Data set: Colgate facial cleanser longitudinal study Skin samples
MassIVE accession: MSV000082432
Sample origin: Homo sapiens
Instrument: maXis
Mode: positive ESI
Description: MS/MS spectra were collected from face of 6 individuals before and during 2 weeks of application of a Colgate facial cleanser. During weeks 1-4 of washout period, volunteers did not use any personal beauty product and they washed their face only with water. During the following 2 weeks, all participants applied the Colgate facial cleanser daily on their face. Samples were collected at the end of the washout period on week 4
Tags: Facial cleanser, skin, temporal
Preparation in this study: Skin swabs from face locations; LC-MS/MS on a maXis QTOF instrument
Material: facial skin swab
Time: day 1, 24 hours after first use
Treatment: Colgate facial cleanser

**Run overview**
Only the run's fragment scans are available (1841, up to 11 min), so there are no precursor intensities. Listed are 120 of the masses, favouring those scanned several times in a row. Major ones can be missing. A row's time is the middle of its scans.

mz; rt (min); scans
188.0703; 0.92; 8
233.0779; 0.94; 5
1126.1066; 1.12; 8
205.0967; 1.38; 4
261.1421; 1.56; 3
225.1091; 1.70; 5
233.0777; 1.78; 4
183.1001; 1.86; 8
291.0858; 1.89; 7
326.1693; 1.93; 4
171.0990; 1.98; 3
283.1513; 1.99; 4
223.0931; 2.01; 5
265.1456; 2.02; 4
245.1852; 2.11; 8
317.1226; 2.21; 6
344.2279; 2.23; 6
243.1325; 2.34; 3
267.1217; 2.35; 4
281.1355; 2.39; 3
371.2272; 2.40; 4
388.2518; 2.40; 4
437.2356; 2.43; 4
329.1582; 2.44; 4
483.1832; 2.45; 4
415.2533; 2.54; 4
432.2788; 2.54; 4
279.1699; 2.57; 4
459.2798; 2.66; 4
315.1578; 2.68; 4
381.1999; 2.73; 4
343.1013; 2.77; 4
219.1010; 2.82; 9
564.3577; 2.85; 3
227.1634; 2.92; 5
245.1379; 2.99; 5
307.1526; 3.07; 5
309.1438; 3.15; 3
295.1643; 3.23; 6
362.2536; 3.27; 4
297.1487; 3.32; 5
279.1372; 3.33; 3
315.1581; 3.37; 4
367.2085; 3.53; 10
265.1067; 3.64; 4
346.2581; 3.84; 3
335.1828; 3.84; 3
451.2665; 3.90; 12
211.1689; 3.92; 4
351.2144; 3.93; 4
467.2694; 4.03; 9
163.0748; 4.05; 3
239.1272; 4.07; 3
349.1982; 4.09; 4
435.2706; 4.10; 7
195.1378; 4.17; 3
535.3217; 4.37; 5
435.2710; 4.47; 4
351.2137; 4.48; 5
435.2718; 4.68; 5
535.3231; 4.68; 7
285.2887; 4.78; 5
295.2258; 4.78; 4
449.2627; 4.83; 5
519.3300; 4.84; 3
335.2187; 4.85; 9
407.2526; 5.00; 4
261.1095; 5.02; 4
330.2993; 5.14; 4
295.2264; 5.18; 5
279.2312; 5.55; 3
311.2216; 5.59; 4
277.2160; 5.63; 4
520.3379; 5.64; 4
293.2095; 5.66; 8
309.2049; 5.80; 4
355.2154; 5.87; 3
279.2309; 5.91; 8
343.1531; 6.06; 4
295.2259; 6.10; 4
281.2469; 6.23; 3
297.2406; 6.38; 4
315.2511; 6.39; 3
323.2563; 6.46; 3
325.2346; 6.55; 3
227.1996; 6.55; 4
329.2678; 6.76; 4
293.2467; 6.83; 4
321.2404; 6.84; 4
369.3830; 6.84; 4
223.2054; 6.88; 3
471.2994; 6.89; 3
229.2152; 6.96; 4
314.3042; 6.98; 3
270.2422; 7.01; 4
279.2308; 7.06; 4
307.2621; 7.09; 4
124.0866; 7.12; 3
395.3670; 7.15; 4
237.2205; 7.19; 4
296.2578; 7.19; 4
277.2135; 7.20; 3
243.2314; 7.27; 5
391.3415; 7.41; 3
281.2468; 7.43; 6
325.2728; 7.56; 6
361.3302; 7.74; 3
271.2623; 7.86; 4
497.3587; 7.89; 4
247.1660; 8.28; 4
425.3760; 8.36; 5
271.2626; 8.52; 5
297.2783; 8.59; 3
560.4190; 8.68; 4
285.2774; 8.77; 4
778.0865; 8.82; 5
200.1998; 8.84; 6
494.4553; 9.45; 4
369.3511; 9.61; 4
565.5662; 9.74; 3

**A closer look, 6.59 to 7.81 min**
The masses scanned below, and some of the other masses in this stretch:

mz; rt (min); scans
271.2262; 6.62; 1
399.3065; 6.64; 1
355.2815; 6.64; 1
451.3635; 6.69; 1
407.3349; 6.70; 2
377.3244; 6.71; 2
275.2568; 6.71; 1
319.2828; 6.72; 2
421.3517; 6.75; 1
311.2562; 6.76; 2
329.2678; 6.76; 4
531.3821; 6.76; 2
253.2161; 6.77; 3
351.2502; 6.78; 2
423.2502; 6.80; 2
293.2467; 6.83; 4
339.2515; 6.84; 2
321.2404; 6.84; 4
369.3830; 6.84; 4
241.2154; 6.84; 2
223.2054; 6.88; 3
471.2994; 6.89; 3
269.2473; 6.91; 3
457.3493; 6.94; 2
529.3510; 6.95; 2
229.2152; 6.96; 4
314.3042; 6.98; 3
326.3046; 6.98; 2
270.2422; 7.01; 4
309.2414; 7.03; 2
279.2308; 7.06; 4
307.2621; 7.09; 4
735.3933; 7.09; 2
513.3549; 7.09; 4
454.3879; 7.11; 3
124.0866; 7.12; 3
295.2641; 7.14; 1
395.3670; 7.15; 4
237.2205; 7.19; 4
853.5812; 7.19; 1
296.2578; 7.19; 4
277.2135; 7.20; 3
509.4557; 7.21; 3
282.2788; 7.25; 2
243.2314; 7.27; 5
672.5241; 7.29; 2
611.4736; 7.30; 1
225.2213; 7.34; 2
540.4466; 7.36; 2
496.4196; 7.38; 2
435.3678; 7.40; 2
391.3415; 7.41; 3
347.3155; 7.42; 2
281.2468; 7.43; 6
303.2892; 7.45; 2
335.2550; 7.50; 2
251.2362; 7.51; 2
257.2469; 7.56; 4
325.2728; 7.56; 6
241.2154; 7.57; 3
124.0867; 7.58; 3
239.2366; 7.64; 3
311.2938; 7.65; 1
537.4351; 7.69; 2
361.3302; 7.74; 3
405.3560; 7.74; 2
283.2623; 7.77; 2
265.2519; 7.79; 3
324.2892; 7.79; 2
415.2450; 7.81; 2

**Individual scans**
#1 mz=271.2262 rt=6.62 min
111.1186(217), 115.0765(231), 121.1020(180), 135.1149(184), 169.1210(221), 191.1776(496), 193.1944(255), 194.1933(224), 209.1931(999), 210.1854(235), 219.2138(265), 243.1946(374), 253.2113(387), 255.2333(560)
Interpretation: Best ion formula, uncertain: C16H31O3+.

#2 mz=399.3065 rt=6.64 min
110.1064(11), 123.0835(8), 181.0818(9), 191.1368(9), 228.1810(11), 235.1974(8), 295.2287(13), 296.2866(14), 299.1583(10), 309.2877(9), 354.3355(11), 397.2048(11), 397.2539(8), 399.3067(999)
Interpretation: Ion formula C21H44NaO5+; adduct and structure open. Another ion of the same compound would help confirm this.

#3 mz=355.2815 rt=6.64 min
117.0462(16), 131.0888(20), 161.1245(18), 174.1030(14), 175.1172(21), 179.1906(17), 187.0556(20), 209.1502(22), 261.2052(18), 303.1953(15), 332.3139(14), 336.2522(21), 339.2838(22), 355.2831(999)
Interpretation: Best ion formula, uncertain: C21H39O4+. This scan alone may not settle the call.

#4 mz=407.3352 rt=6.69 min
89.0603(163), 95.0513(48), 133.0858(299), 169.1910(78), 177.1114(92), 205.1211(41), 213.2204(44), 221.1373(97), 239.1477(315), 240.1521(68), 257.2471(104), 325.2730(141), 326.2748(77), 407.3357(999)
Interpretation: [M+H]+ of C22H46O6; a weak lead is Laureth-5, CCCCCCCCCCCCOCCOCCOCCOCCOCCO or something close to it. Estimated probability 0.57.
Peak assignments:
- 213.2204: C14H29O+ loss of C8H18O5
- 239.1477: C10H23O6+ loss of C12H24
- 257.2471: C16H33O2+ loss of C6H14O4
- 325.2730: C20H37O3+
- 407.3357: precursor

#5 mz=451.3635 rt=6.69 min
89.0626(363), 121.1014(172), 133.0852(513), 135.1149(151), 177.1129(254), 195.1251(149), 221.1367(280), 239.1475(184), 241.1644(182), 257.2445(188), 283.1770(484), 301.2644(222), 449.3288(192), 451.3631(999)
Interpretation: Ion C24H51O7+, likely [M+H]+ of C24H50O7; structure open.

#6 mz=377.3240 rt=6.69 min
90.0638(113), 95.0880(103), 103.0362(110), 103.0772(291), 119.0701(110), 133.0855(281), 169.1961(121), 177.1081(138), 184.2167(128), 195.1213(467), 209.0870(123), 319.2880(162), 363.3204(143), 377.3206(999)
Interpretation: By mass alone: 119.0701 C5H11O3+.

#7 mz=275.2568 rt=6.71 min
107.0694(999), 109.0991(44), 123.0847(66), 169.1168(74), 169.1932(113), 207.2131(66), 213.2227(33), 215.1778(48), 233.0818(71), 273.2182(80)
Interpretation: [M+H]+ of C16H34O3; a weak lead is 2-(2-dodecoxyethoxy)ethanol, CCCCCCCCCCCCOCCOCCO or something close to it. This scan alone may not settle the call. Estimated probability 0.61.
Peak assignments:
- 107.0694: C4H11O3+ loss of C12H24
- 169.1932: C12H25+ loss of C4H10O3

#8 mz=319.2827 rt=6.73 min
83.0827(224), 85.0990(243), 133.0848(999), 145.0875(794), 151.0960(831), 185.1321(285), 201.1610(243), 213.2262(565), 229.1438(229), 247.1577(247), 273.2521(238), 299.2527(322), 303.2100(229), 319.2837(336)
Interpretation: Ion C18H39O4+, likely [M+H]+ of C18H38O4; structure open. Some main peaks are unassigned, so the spectrum may be mixed.

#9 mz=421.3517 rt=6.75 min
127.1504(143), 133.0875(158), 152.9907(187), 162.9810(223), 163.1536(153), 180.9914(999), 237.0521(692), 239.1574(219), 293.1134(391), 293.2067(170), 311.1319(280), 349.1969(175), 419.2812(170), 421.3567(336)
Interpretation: Best ion formula, uncertain: C23H49O6+. This scan alone may not settle the call. Some main peaks are unassigned, so the spectrum may be mixed.

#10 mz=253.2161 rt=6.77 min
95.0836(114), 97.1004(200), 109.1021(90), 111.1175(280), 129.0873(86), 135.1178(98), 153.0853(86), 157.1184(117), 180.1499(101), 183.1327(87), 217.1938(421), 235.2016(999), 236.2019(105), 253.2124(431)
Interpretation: Best ion formula, uncertain: C16H29O2+.

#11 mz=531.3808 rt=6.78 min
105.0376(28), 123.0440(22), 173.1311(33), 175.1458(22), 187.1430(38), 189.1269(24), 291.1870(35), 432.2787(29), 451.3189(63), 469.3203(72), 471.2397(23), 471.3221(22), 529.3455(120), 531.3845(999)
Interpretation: No confident match or formula.

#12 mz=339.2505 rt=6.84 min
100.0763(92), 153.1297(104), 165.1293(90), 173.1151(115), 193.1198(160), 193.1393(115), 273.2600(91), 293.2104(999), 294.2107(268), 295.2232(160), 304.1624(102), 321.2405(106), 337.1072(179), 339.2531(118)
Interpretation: Ion formula C20H35O4+; adduct and structure open. This scan alone may not settle the call.

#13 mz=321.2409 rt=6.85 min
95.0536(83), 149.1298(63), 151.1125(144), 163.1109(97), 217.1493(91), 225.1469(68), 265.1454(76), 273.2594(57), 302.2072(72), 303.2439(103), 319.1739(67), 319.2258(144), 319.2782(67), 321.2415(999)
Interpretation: Ion C20H33O3+, likely [M+H]+ of C20H32O3; structure open.

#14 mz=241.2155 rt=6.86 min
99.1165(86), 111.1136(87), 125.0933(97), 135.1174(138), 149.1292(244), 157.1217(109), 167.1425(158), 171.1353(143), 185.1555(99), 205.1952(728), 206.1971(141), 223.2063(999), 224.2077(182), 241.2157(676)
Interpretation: Ion C15H29O2+, likely [M+H]+ of C15H28O2; structure open. Estimated probability 0.93.
Peak assignments:
- 99.1165: C7H15+ loss of C8H14O2
- 157.1217: C9H17O2+ loss of C6H12
- 167.1425: C11H19O+ loss of C4H10O
- 205.1952: C15H25+ loss of 2 H2O
- 223.2063: C15H27O+ loss of H2O
- 241.2157: precursor

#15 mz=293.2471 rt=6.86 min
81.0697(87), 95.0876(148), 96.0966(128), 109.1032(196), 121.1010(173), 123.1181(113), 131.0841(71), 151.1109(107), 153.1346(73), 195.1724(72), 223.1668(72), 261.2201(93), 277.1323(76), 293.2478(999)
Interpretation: Ion C19H33O2+, likely [M+H]+ of C19H32O2; structure open.

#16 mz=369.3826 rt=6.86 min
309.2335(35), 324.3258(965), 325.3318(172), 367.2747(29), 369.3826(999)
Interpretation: [M+H]+ of C23H48N2O; a weak lead is Stearamidopropyl dimethylamine, CCCCCCCCCCCCCCCCCC(=O)NCCCN(C)C or something close to it. This scan alone may not settle the call. Estimated probability 0.63.
Peak assignments:
- 324.3258: C21H42NO+ loss of C2H7N
- 369.3826: precursor

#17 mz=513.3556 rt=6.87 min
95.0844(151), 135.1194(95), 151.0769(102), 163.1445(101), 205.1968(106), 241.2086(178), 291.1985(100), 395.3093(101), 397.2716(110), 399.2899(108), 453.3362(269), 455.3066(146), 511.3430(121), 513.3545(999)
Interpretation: Best ion formula, uncertain: C30H50NaO5+. This scan alone may not settle the call.

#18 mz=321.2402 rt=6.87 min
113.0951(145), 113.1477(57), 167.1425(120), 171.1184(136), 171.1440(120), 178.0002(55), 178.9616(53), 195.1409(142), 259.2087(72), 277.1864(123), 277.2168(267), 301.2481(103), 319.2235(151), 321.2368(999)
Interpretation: Candidate ion formulas, none certain: C20H33O3+ 0.25.

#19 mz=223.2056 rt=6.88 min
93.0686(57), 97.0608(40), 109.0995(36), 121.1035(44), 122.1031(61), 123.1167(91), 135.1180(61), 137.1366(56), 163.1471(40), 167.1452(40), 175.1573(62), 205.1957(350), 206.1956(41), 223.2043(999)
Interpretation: Elutes with scan 14, and the two masses fit one molecule, C15H28O2, as [M+H]+ there and [M+H-H2O]+ here. That would make the ion C15H27O+.
Peak assignments:
- 93.0686: C7H9+ loss of C8H18O
- 109.0995: C8H13+ loss of C7H14O
- 123.1167: C9H15+ loss of C6H12O
- 163.1471: C12H19+ loss of C3H8O
- 205.1957: C15H25+ loss of H2O
- 223.2043: precursor

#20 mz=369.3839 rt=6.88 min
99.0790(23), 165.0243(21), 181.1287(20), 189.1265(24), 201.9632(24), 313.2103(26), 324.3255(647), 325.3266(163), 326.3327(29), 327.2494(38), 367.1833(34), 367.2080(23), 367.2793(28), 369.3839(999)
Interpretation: [M+H]+ of C23H48N2O; a weak lead is Stearamidopropyl dimethylamine, CCCCCCCCCCCCCCCCCC(=O)NCCCN(C)C or something close to it. This scan alone may not settle the call. Estimated probability 0.63.
Peak assignments:
- 324.3255: C21H42NO+ loss of C2H7N
- 369.3839: precursor

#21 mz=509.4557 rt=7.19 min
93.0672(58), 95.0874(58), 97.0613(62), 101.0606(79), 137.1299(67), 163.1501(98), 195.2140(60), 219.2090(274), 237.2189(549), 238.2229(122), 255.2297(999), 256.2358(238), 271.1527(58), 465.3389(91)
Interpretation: Ion formula C32H61O4+; adduct and structure open. Another ion of the same compound would help confirm this. Estimated probability 0.95.
Peak assignments:
- 101.0606: C5H9O2+
- 219.2090: C16H27+
- 237.2189: C16H29O+
- 255.2297: C16H31O2+

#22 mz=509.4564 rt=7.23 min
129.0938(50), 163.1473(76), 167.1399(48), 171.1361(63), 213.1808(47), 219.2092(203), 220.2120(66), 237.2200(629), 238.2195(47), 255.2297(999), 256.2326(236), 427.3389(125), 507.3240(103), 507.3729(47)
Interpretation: Ion formula C32H61O4+; adduct and structure open. Estimated probability 1.00.
Peak assignments:
- 163.1473: C12H19+
- 171.1361: C10H19O2+
- 219.2092: C16H27+
- 237.2200: C16H29O+
- 255.2297: C16H31O2+

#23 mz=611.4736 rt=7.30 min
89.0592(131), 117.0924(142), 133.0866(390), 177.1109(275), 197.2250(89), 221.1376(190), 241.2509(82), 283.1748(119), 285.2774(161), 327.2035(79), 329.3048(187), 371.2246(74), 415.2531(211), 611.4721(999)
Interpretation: Ion C32H67O10+, likely [M+H]+ of C32H66O10; structure open. Estimated probability 0.93.
Candidates for C32H66O10 [M+H]+, with the chance of each:
- 0.18 CCCCCCCCCCCCCCOCCOCCOCCOCCOCCOCCOCCOCCOCCO
- 0.82 not listed
Peak assignments:
- 89.0592: C4H9O2+
- 133.0866: C6H13O3+
- 177.1109: C8H17O4+
- 197.2250: C14H29+
- 221.1376: C10H21O5+
- 241.2509: C16H33O+
- 283.1748: C12H27O7+
- 285.2774: C18H37O2+
- 329.3048: C20H41O3+
- 371.2246: C16H35O9+
- 415.2531: C18H39O10+ loss of C14H28
- 611.4721: precursor

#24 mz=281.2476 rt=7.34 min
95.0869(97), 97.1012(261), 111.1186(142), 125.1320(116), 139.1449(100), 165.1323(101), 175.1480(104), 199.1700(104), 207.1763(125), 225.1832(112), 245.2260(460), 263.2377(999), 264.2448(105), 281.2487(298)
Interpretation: Ion C18H33O2+, likely [M+H]+ of C18H32O2; structure open. Estimated probability 0.93.
Peak assignments:
- 97.1012: C7H13+ loss of C11H20O2
- 125.1320: C9H17+ loss of C9H16O2
- 199.1700: C12H23O2+ loss of C6H10
- 225.1832: C14H25O2+ loss of C4H8
- 245.2260: C18H29+ loss of 2 H2O
- 263.2377: C18H31O+ loss of H2O
- 281.2487: precursor

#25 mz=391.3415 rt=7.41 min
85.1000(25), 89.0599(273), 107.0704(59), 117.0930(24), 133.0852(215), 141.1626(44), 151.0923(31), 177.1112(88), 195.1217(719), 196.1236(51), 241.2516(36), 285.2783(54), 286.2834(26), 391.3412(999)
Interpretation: Ion C22H47O5+, likely [M+H]+ of C22H46O5; structure open. Estimated probability 0.98. Class: Organooxygen compounds.
Candidates for C22H46O5 [M+H]+, with the chance of each:
- 0.48 2-[2-[2-(2-tetradecoxyethoxy)ethoxy]ethoxy]ethanol, CCCCCCCCCCCCCCOCCOCCOCCOCCO
- 0.52 not listed
Peak assignments:
- 107.0704: C4H11O3+
- 141.1626: C10H21+
- 195.1217: C8H19O5+ loss of C14H28
- 241.2516: C16H33O+ loss of C6H14O4
- 285.2783: C18H37O2+ loss of C4H10O3
- 391.3412: precursor

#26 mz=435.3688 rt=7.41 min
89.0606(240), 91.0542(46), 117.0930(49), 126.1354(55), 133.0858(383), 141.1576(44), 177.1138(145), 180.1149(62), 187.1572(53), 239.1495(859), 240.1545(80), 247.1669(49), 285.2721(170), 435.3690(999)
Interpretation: Ion C24H51O6+, likely [M+H]+ of C24H50O6; structure open. Estimated probability 0.91. Class: Organooxygen compounds.
Candidates for C24H50O6 [M+H]+, with the chance of each:
- 0.51 CCCCCCCCCCCCCCOCCOCCOCCOCCOCCO
- 0.49 not listed
Peak assignments:
- 91.0542: C7H7+
- 239.1495: C10H23O6+ loss of C14H28
- 435.3690: precursor

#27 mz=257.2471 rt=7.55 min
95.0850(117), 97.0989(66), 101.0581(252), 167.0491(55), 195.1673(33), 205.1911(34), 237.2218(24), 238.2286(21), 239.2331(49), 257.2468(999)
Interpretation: Ion C16H33O2+, likely [M+H]+ of C16H32O2; structure open. Estimated probability 0.92.
Candidates for C16H32O2 [M+H]+, with the chance of each:
- 0.43 Tetradecyl acetate, CCCCCCCCCCCCCCOC(C)=O
- 0.04 hydroxyhexadecanal, O=CCCCCCCCCCCCCCCCO
- 0.53 not listed
Peak assignments:
- 95.0850: C7H11+
- 101.0581: C5H9O2+ loss of C11H24
- 257.2468: precursor

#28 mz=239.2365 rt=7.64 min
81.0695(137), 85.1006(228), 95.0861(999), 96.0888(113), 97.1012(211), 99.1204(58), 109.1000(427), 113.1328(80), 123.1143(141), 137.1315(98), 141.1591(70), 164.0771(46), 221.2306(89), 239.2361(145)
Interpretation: Comes out with scan 27, and together they fit one molecule, C16H32O2, as [M+H]+ there and [M+H-H2O]+ here. That would make the ion C16H31O+.
Peak assignments:
- 81.0695: C6H9+ loss of C10H22O
- 85.1006: C6H13+ loss of C10H18O
- 95.0861: C7H11+ loss of C9H20O
- 97.1012: C7H13+ loss of C9H18O
- 109.1000: C8H13+ loss of C8H18O
- 113.1328: C8H17+ loss of C8H14O
- 137.1315: C10H17+ loss of C6H14O
- 239.2361: precursor

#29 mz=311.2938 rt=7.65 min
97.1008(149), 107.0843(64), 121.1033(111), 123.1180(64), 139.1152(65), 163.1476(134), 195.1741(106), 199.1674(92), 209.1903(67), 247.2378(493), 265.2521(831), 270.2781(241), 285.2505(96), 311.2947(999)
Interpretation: Ion formula C20H39O2+; adduct and structure open. Estimated probability 0.99. Class: Fatty Acyls. May be an in-source fragment.
Peak assignments:
- 97.1008: C7H13+
- 107.0843: C8H11+
- 163.1476: C12H19+
- 195.1741: C13H23O+ loss of C7H16O
- 199.1674: C12H23O2+ loss of C8H16
- 209.1903: C14H25O+ loss of C6H14O
- 265.2521: C18H33O+ loss of C2H6O
- 311.2947: precursor

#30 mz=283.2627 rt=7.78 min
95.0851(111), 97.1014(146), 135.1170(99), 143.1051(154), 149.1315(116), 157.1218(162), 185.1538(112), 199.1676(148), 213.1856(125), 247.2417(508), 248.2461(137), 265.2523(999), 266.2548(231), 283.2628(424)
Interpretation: Ion formula C18H35O2+; adduct and structure open. Estimated probability 1.00.
Peak assignments:
- 95.0851: C7H11+ loss of C11H24O2
- 97.1014: C7H13+ loss of C11H22O2
- 135.1170: C10H15+
- 143.1051: C8H15O2+ loss of C10H20
- 149.1315: C11H17+
- 157.1218: C9H17O2+ loss of C9H18
- 185.1538: C11H21O2+ loss of C7H14
- 199.1676: C12H23O2+ loss of C6H12
- 213.1856: C13H25O2+ loss of C5H10
- 247.2417: C18H31+ loss of 2 H2O
- 265.2523: C18H33O+ loss of H2O
- 283.2628: precursor

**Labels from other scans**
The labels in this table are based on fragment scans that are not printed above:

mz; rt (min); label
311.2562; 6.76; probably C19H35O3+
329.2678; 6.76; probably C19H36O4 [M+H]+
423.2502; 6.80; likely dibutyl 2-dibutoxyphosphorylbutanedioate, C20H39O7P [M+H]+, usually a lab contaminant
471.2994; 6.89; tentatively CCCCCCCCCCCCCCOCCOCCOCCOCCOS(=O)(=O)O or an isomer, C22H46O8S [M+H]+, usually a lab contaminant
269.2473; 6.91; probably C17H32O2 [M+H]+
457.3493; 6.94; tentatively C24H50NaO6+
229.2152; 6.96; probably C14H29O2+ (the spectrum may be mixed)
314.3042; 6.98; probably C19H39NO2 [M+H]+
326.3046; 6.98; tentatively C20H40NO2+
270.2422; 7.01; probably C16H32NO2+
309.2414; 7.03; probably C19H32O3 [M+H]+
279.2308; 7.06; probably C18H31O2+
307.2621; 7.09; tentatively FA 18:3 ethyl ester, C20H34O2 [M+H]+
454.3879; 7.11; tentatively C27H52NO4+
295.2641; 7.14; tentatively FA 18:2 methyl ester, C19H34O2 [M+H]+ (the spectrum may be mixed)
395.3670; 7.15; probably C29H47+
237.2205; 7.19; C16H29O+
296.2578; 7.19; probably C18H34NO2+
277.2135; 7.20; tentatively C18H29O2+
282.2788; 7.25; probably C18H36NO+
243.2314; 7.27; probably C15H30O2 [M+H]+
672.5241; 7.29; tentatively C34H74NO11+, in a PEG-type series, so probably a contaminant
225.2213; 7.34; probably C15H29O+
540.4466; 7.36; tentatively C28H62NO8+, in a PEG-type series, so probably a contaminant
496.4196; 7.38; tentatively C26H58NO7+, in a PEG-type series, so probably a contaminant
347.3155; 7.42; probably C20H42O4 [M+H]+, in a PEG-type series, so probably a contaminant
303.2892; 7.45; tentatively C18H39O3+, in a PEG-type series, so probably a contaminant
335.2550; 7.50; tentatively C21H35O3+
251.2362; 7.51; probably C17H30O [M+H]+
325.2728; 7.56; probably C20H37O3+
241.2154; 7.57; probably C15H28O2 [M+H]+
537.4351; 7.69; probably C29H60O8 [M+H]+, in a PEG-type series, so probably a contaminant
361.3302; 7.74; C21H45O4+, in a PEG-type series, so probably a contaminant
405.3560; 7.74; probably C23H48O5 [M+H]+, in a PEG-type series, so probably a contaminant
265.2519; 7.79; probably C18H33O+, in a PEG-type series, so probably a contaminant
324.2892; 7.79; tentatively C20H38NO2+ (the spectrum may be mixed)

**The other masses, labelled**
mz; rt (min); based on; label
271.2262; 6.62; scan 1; tentatively C16H31O3+
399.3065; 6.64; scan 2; probably C21H44NaO5+
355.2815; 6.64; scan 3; tentatively C21H39O4+
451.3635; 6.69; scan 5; probably C24H50O7 [M+H]+
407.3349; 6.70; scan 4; tentatively Laureth-5 or an isomer, C22H46O6 [M+H]+, usually a lab contaminant
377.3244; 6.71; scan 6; unlabelled
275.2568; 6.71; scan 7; tentatively 2-(2-dodecoxyethoxy)ethanol or an isomer, C16H34O3 [M+H]+, usually a lab contaminant
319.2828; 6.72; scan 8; probably C18H38O4 [M+H]+ (the spectrum may be mixed)
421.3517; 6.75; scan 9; tentatively C23H49O6+ (the spectrum may be mixed)
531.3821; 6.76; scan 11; unlabelled
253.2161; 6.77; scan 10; tentatively C16H29O2+
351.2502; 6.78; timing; probably [M+Na]+ of the molecule that gives 329.2678 (C19H36O4)
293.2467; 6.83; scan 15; probably C19H32O2 [M+H]+
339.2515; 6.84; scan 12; probably C20H35O4+
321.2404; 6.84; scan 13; probably C20H32O3 [M+H]+
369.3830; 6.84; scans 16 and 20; tentatively Stearamidopropyl dimethylamine or an isomer, C23H48N2O [M+H]+, usually a lab contaminant
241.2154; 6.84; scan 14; probably C15H28O2 [M+H]+
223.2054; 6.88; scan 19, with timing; probably [M+H-H2O]+ of the molecule that gives 241.2154 (C15H28O2)
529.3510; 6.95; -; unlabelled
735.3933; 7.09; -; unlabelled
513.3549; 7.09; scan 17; tentatively C30H50NaO5+
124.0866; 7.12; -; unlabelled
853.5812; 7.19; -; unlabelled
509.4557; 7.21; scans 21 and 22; probably C32H61O4+
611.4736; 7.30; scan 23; probably C32H66O10 [M+H]+, in a PEG-type series, so probably a contaminant
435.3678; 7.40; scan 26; probably C24H50O6 [M+H]+, in a PEG-type series, so probably a contaminant
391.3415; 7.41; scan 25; probably C22H46O5 [M+H]+, in a PEG-type series, so probably a contaminant
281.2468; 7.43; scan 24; probably C18H32O2 [M+H]+
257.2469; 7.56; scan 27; probably C16H32O2 [M+H]+
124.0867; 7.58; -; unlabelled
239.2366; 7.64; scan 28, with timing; probably [M+H-H2O]+ of the molecule that gives 257.2469 (C16H32O2)
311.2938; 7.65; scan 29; C20H39O2+
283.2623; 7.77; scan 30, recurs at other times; C18H35O2+ (perhaps background, or a peak's tail)
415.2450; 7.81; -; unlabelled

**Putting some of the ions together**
- At 6.76 min, 2 masses probably come from one molecule, C19H36O4: 329.2678 [M+H]+ and 351.2502 [M+Na]+.
- At 6.84 min, 2 masses probably come from one molecule, C15H28O2: 241.2154 [M+H]+ and 223.2054 [M+H-H2O]+.
- At 7.56 min, 2 masses probably come from one molecule, C16H32O2: 257.2469 [M+H]+ and 239.2366 [M+H-H2O]+.